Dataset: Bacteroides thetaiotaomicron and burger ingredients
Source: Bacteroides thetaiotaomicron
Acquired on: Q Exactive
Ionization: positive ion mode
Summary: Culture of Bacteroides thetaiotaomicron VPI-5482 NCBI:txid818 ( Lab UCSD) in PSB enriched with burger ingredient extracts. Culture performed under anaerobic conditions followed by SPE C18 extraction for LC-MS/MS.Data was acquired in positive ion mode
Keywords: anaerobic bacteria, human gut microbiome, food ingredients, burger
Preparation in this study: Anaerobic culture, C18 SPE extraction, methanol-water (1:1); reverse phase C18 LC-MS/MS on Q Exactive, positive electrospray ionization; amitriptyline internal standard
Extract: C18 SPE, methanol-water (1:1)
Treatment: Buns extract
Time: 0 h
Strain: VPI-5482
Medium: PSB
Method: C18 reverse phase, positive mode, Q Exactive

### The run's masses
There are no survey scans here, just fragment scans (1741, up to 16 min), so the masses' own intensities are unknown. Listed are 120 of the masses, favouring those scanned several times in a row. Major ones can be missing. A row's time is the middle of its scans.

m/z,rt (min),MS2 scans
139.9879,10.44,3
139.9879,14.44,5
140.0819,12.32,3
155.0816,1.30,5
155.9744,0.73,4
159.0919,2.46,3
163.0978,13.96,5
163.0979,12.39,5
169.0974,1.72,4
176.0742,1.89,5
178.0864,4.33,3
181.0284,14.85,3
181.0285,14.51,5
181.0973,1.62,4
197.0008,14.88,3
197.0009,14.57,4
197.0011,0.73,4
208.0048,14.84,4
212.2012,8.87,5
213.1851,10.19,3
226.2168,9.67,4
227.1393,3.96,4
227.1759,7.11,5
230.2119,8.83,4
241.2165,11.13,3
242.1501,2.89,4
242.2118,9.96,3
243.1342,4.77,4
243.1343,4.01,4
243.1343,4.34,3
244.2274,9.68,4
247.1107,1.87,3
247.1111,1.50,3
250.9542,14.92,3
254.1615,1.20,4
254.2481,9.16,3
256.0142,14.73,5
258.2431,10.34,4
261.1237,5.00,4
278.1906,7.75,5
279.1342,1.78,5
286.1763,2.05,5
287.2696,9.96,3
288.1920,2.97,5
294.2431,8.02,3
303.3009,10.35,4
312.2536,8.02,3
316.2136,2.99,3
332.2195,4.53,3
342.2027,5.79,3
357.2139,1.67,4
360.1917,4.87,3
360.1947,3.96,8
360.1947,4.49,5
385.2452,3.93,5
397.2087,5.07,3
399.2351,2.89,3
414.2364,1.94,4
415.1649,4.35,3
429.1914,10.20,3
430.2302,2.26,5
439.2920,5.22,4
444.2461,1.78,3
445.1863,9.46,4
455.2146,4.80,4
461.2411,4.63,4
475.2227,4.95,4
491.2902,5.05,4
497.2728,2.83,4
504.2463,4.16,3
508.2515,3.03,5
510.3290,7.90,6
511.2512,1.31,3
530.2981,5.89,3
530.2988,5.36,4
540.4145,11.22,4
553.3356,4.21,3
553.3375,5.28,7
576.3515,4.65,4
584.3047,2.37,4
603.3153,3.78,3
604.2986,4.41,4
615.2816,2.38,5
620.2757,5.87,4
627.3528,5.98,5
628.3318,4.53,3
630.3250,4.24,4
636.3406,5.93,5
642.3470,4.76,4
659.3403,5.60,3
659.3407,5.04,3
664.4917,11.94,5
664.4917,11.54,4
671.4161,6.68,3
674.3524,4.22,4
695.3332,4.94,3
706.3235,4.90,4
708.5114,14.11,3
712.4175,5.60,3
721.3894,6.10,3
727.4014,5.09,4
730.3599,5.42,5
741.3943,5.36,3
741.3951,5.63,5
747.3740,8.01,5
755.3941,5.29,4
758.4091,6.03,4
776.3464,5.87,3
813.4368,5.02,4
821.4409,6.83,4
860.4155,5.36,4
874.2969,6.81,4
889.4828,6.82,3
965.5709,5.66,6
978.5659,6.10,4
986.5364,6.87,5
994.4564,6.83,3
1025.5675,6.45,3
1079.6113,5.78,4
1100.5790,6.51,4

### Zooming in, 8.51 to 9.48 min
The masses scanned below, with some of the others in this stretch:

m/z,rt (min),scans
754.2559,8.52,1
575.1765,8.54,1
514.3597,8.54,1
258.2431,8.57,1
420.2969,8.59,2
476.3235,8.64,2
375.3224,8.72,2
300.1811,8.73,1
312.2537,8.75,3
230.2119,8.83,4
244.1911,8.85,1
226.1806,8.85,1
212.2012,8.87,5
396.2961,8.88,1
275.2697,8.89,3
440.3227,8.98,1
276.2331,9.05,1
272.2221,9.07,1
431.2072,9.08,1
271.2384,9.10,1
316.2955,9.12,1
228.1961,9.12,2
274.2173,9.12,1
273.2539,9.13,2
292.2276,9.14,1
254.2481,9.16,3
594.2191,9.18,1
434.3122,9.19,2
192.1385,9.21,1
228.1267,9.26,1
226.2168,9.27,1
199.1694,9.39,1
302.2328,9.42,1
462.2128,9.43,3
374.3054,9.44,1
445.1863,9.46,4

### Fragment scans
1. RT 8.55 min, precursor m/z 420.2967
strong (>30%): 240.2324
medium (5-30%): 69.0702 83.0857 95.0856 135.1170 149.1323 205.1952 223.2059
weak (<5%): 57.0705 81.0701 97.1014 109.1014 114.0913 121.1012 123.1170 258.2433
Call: Losses from the precursor: C6H12O6 to 240.2324. Tentative formulas, best first: C21H42NO7+, score 0.63; C22H46NO2S2+, score 0.22. If right, neutral C21H38O7, [M+NH4]+. Assuming C21H42NO7+: assigned product ions: 258.2433 C15H32NO2+, 240.2324 C15H30NO+, 223.2059 C15H27O+, 205.1952 C15H25+, 149.1323 C11H17+, 135.1170 C10H15+, 121.1012 C9H13+, 109.1014 C8H13+, 97.1014 C7H13+, 95.0856 C7H11+, 83.0857 C6H11+, 69.0702 C5H9+. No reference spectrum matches.

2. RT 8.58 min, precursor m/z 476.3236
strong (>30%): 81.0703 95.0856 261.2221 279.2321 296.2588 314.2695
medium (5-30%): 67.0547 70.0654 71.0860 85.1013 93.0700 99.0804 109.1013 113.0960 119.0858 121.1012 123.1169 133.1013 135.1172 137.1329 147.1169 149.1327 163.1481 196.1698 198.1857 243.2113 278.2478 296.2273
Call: Losses from the precursor: C6H10O5 to 314.2695. Small ions: 163.1481 C12H19+, 149.1327 C11H17+, 147.1169 C11H15+, 137.1329 C10H17+, 135.1172 C10H15+, 133.1013 C10H13+, 123.1169 C9H15+, 121.1012 C9H13+, 119.0858 C9H11+, 113.0960 C7H13O+, 109.1013 C8H13+, 99.0804 C6H11O+, 95.0856 C7H11+, 93.0700 C7H9+, 85.1013 C6H13+, 81.0703 C6H9+, 71.0860 C5H11+, 70.0654 C4H8N+, 67.0547 C5H7+. Tentative formulas, best first: C24H46NO8+, score 0.33. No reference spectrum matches.

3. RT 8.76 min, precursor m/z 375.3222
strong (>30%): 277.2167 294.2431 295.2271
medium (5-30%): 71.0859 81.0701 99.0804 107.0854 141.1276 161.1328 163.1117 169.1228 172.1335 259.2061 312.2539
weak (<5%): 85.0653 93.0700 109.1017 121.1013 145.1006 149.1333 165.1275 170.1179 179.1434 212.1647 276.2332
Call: Small ions: 172.1335 C9H18NO2+, 169.1228 C10H17O2+, 163.1117 C11H15O+, 161.1328 C12H17+, 141.1276 C9H17O+, 107.0854 C8H11+, 99.0804 C6H11O+, 81.0701 C6H9+, 71.0859 C5H11+. Tentative formulas, best first: C20H43N2O4+, score 0.24. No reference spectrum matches.

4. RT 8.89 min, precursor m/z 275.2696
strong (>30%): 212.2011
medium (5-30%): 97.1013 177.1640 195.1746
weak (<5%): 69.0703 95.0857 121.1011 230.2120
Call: Small ions: 97.1013 C7H13+. Tentative formulas, best first: C15H35N2O2+, score 0.40. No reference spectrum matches.

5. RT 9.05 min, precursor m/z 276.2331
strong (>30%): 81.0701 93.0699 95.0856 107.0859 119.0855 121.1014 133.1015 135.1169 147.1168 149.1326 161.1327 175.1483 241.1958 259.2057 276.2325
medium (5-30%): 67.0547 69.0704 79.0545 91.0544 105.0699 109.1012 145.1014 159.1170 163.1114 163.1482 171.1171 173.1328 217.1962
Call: Ion formula C18H30NO+; adduct and structure open. Estimated probability 0.97.
Fragment ions: 67.0547: C5H7+ | 69.0704: C5H9+ | 79.0545: C6H7+ | 81.0701: C6H9+ | 91.0544: C7H7+ | 93.0699: C7H9+ | 95.0856: C7H11+ | 105.0699: C8H9+ | 107.0859: C8H11+ | 109.1012: C8H13+ | 119.0855: C9H11+ | 121.1014: C9H13+ | 133.1015: C10H13+ | 135.1169: C10H15+ | 145.1014: C11H13+ | 147.1168: C11H15+ | 149.1326: C11H17+ | 159.1170: C12H15+ | 161.1327: C12H17+ | 163.1114: C11H15O+ | 163.1482: C12H19+ | 173.1328: C13H17+ | 175.1483: C13H19+ | 217.1962: C16H25+ | 241.1958: C18H25+ | 259.2057: C18H27O+ | 276.2325: C18H30NO+ (precursor)

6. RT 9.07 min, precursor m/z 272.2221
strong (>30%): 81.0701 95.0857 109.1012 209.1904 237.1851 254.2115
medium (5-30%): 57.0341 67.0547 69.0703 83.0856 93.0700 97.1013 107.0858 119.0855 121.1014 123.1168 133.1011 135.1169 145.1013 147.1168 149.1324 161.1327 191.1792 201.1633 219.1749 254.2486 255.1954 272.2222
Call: Ion formula C15H30NO3+; adduct and structure open. Estimated probability 1.00.
Fragment ions: 57.0341: C3H5O+ | 67.0547: C5H7+ | 69.0703: C5H9+ | 81.0701: C6H9+ | 83.0856: C6H11+ | 93.0700: C7H9+ | 95.0857: C7H11+ | 97.1013: C7H13+ | 107.0858: C8H11+ | 109.1012: C8H13+ | 119.0855: C9H11+ | 121.1014: C9H13+ | 123.1168: C9H15+ | 133.1011: C10H13+ | 135.1169: C10H15+ | 145.1013: C11H13+ | 147.1168: C11H15+ | 149.1324: C11H17+ | 161.1327: C12H17+ | 191.1792: C14H23+ | 201.1633: C15H21+ | 209.1904: C14H25O+ | 219.1749: C15H23O+ | 237.1851: C15H25O2+ | 254.2115: C15H28NO2+ | 255.1954: C15H27O3+ | 272.2222: C15H30NO3+ (precursor)

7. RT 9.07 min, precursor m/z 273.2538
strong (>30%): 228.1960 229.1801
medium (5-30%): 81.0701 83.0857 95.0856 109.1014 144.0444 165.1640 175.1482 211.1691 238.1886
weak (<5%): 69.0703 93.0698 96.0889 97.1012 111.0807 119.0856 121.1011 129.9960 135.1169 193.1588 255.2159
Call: Losses from the precursor: C2H7N to 228.1960. Small ions: 165.1640 C12H21+, 109.1014 C8H13+, 95.0856 C7H11+, 83.0857 C6H11+, 81.0701 C6H9+. Formula: undetermined. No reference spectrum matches.

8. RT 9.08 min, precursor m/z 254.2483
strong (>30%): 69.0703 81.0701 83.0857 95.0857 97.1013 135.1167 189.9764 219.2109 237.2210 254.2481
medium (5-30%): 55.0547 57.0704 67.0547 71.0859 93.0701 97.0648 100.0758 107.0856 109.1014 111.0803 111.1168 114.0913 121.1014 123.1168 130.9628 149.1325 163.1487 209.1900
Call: Ion formula C16H32NO+; adduct and structure open. Estimated probability 1.00. Class: Fatty Acyls.
Fragment ions: 55.0547: C4H7+ | 57.0704: C4H9+ | 67.0547: C5H7+ | 69.0703: C5H9+ | 71.0859: C5H11+ | 81.0701: C6H9+ | 83.0857: C6H11+ | 93.0701: C7H9+ | 95.0857: C7H11+ | 97.0648: C6H9O+ | 97.1013: C7H13+ | 100.0758: C5H10NO+ | 107.0856: C8H11+ | 109.1014: C8H13+ | 111.0803: C7H11O+ | 111.1168: C8H15+ | 114.0913: C6H12NO+ | 121.1014: C9H13+ | 123.1168: C9H15+ | 135.1167: C10H15+ | 209.1900: C14H25O+ | 219.2109: C16H27+ | 237.2210: C16H29O+ | 254.2481: C16H32NO+ (precursor)

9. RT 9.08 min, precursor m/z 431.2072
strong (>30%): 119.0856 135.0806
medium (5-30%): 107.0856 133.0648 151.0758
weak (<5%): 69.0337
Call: Ion formula probably C24H31O7+. Estimated probability 0.63.
Fragment ions: 107.0856: C8H11+ | 119.0856: C9H11+ | 133.0648: C9H9O+ | 135.0806: C9H11O+ | 151.0758: C9H11O2+

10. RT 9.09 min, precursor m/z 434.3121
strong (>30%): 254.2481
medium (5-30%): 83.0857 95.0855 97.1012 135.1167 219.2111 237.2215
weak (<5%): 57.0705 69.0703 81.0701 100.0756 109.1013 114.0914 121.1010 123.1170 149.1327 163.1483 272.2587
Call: Ion formula probably C22H44NO7+. Estimated probability 0.59.
Fragment ions: 69.0703: C5H9+ | 81.0701: C6H9+ | 83.0857: C6H11+ | 95.0855: C7H11+ | 97.1012: C7H13+ | 135.1167: C10H15+ | 149.1327: C11H17+ | 219.2111: C16H27+ | 237.2215: C16H29O+ | 254.2481: C16H32NO+ | 272.2587: C16H34NO2+

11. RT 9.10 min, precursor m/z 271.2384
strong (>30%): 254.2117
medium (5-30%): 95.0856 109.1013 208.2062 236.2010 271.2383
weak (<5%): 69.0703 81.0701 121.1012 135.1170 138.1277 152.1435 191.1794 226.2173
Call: Ion formula C15H31N2O2+; adduct and structure open. Estimated probability 0.98. Class: Fatty Acyls.
Fragment ions: 95.0856: C7H11+ | 109.1013: C8H13+ | 135.1170: C10H15+ | 152.1435: C10H18N+ | 191.1794: C14H23+ | 208.2062: C14H26N+ | 236.2010: C15H26NO+ | 254.2117: C15H28NO2+ | 271.2383: C15H31N2O2+ (precursor)

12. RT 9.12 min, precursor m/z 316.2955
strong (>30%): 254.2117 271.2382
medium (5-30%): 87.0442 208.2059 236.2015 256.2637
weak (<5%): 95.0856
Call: Losses from the precursor: C2H7N to 271.2382. Small ions: 87.0442 C4H7O2+. Formula: undetermined. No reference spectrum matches.

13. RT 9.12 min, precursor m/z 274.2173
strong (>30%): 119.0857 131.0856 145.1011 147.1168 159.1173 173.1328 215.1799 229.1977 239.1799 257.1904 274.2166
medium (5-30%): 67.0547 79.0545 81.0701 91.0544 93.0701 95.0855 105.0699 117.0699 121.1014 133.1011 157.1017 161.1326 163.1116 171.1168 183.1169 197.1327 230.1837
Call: Ion formula C18H28NO+; adduct and structure open. Estimated probability 0.99.
Fragment ions: 67.0547: C5H7+ | 79.0545: C6H7+ | 81.0701: C6H9+ | 91.0544: C7H7+ | 93.0701: C7H9+ | 95.0855: C7H11+ | 105.0699: C8H9+ | 117.0699: C9H9+ | 119.0857: C9H11+ | 121.1014: C9H13+ | 131.0856: C10H11+ | 133.1011: C10H13+ | 145.1011: C11H13+ | 147.1168: C11H15+ | 157.1017: C12H13+ | 159.1173: C12H15+ | 161.1326: C12H17+ | 163.1116: C11H15O+ | 171.1168: C13H15+ | 173.1328: C13H17+ | 197.1327: C15H17+ | 215.1799: C16H23+ | 239.1799: C18H23+ | 257.1904: C18H25O+ | 274.2166: C18H28NO+ (precursor)

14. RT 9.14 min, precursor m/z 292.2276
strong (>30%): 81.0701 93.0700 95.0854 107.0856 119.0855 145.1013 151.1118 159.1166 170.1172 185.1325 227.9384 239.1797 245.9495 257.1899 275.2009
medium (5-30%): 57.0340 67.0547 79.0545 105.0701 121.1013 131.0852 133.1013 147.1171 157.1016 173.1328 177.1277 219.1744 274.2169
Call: Ion formula probably C18H30NO2+. Estimated probability 0.77.
Fragment ions: 57.0340: C3H5O+ | 67.0547: C5H7+ | 79.0545: C6H7+ | 81.0701: C6H9+ | 93.0700: C7H9+ | 95.0854: C7H11+ | 105.0701: C8H9+ | 107.0856: C8H11+ | 119.0855: C9H11+ | 121.1013: C9H13+ | 131.0852: C10H11+ | 133.1013: C10H13+ | 145.1013: C11H13+ | 147.1171: C11H15+ | 151.1118: C10H15O+ | 157.1016: C12H13+ | 159.1166: C12H15+ | 170.1172: C9H16NO2+ | 173.1328: C13H17+ | 177.1277: C12H17O+ | 219.1744: C15H23O+ | 239.1797: C18H23+ | 257.1899: C18H25O+ | 274.2169: C18H28NO+ | 275.2009: C18H27O2+

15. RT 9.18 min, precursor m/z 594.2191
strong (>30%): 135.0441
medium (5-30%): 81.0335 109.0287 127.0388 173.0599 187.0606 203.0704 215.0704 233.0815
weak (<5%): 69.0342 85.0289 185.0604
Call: Likely formula C28H32O13 ([M+NH4]+, ion C28H36NO13+). Estimated probability 0.95.
Fragment ions: 69.0342: C4H5O+ | 81.0335: C5H5O+ | 109.0287: C6H5O2+ | 127.0388: C6H7O3+ | 135.0441: C8H7O2+ | 173.0599: C11H9O2+ | 187.0606: C8H11O5+ | 203.0704: C12H11O3+ | 215.0704: C13H11O3+ | 233.0815: C13H13O4+

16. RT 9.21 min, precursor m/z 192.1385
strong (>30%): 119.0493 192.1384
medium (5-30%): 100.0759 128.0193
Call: Ion formula C12H18NO+; adduct and structure open. Estimated probability 1.00. Class: Benzene and substituted derivatives.
Fragment ions: 100.0759: C5H10NO+ | 119.0493: C8H7O+ | 192.1384: C12H18NO+ (precursor)

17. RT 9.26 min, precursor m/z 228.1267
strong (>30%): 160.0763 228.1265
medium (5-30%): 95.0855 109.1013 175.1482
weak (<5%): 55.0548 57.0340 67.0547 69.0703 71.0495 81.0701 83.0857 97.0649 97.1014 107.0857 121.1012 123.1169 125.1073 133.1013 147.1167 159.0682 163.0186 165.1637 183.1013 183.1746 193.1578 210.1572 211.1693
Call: Small ions: 165.1637 C12H21+, 133.1013 C10H13+, 125.1073 C7H13N2+, 121.1012 C9H13+, 109.1013 C8H13+, 97.1014 C7H13+, 95.0855 C7H11+, 83.0857 C6H11+, 81.0701 C6H9+, 69.0703 C5H9+, 67.0547 C5H7+. Formula: undetermined. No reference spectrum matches.

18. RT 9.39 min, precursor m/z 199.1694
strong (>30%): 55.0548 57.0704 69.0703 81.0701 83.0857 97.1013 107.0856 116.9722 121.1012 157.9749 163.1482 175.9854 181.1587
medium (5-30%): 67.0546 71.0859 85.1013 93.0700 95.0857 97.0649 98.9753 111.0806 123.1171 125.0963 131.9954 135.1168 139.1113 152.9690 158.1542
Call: Ion formula C12H23O2+; adduct and structure open. Estimated probability 1.00.
Fragment ions: 55.0548: C4H7+ | 57.0704: C4H9+ | 67.0546: C5H7+ | 69.0703: C5H9+ | 71.0859: C5H11+ | 81.0701: C6H9+ | 83.0857: C6H11+ | 85.1013: C6H13+ | 93.0700: C7H9+ | 95.0857: C7H11+ | 97.0649: C6H9O+ | 97.1013: C7H13+ | 107.0856: C8H11+ | 111.0806: C7H11O+ | 121.1012: C9H13+ | 123.1171: C9H15+ | 125.0963: C8H13O+ | 135.1168: C10H15+ | 139.1113: C9H15O+ | 163.1482: C12H19+ | 181.1587: C12H21O+

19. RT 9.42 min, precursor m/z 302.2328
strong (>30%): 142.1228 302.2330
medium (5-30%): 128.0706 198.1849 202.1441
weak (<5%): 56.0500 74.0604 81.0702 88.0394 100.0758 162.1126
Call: Likely formula C16H31NO4 ([M+H]+, ion C16H32NO4+). Estimated probability 0.71.
Fragment ions: 56.0500: C3H6N+ | 74.0604: C3H8NO+ | 88.0394: C3H6NO2+ | 128.0706: C6H10NO2+ | 142.1228: C8H16NO+ | 198.1849: C12H24NO+ | 202.1441: C10H20NO3+ | 302.2330: C16H32NO4+ (precursor)

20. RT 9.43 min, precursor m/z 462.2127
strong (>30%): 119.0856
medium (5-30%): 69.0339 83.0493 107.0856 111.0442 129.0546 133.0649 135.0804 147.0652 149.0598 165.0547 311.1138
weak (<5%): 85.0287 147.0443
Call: Likely formula C24H28O8 ([M+NH4]+, ion C24H32NO8+). Estimated probability 0.99.
Fragment ions: 69.0339: C4H5O+ | 83.0493: C5H7O+ | 85.0287: C4H5O2+ | 107.0856: C8H11+ | 111.0442: C6H7O2+ | 119.0856: C9H11+ | 129.0546: C6H9O3+ | 133.0649: C9H9O+ | 135.0804: C9H11O+ | 147.0652: C6H11O4+ | 149.0598: C9H9O2+ | 165.0547: C9H9O3+ | 311.1138: C15H19O7+

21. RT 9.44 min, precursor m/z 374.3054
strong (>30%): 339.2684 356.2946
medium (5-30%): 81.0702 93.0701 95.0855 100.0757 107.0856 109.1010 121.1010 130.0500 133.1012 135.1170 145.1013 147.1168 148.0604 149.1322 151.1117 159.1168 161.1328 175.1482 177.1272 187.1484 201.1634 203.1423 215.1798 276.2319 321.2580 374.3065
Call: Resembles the [M+H-H2O]+ spectrum of Hyodeoxycholic acid (CC(CCC(=O)O)C1CCC2C3CC(O)C4CC(O)CCC4(C)C3CCC12C, m/z 375.2894); the precursor differs by +HN -O. Ion formula C24H40NO2+. The scaffold is a hypothesis.
Fragment ions: 81.0702: C6H9+ | 93.0701: C7H9+ | 95.0855: C7H11+ | 107.0856: C8H11+ | 109.1010: C8H13+ | 121.1010: C9H13+ | 133.1012: C10H13+ | 135.1170: C10H15+ | 145.1013: C11H13+ | 147.1168: C11H15+ | 149.1322: C11H17+ | 159.1168: C12H15+ | 161.1328: C12H17+ | 175.1482: C13H19+ | 177.1272: C12H17O+ | 187.1484: C14H19+ | 201.1634: C15H21+ | 215.1798: C16H23+ | 321.2580: C24H33+ | 339.2684: C24H35O+ | 356.2946: C24H38NO+ | 374.3065: C24H40NO2+ (precursor)

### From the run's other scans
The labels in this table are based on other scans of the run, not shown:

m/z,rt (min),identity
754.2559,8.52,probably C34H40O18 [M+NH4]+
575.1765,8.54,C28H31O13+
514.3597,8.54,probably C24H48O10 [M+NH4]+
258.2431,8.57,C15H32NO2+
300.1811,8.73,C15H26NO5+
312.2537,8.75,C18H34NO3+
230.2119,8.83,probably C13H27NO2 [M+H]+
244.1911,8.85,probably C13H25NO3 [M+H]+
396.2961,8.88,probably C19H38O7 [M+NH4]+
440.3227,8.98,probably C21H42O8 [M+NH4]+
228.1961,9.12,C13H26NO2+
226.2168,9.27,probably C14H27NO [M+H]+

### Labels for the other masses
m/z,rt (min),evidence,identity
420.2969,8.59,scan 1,unknown
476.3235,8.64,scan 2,unknown
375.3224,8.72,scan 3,unknown
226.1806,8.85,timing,probably [M+H-H2O]+ of the molecule that gives 244.1911 (C13H25NO3)
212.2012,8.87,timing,probably [M+H-H2O]+ of the molecule that gives 230.2119 (C13H27NO2)
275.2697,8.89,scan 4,unknown
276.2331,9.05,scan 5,C18H30NO+
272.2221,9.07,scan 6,C15H30NO3+
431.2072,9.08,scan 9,tentatively C24H31O7+
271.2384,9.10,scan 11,C15H31N2O2+
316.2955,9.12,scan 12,unknown
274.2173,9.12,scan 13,C18H28NO+
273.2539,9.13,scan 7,unknown
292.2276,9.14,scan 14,tentatively C18H30NO2+
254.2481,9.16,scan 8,C16H32NO+
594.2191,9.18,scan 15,probably C28H32O13 [M+NH4]+
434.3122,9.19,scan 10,tentatively C22H44NO7+
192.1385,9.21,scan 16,C12H18NO+
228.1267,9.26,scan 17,unknown
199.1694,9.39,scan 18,C12H23O2+
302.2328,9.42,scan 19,probably C16H31NO4 [M+H]+
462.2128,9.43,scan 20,probably C24H28O8 [M+NH4]+
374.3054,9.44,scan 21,C24H40NO2+
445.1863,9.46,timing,probably [M+H]+ of the molecule that gives 462.2128 (C24H28O8)

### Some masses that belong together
- At 8.83 min, 2 masses probably come from one molecule, C13H27NO2: 230.2119 [M+H]+ and 212.2012 [M+H-H2O]+.
- At 8.85 min, 2 masses probably come from one molecule, C13H25NO3: 244.1911 [M+H]+ and 226.1806 [M+H-H2O]+.
- At 9.43 min, 2 masses probably come from one molecule, C24H28O8: 462.2128 [M+NH4]+ and 445.1863 [M+H]+.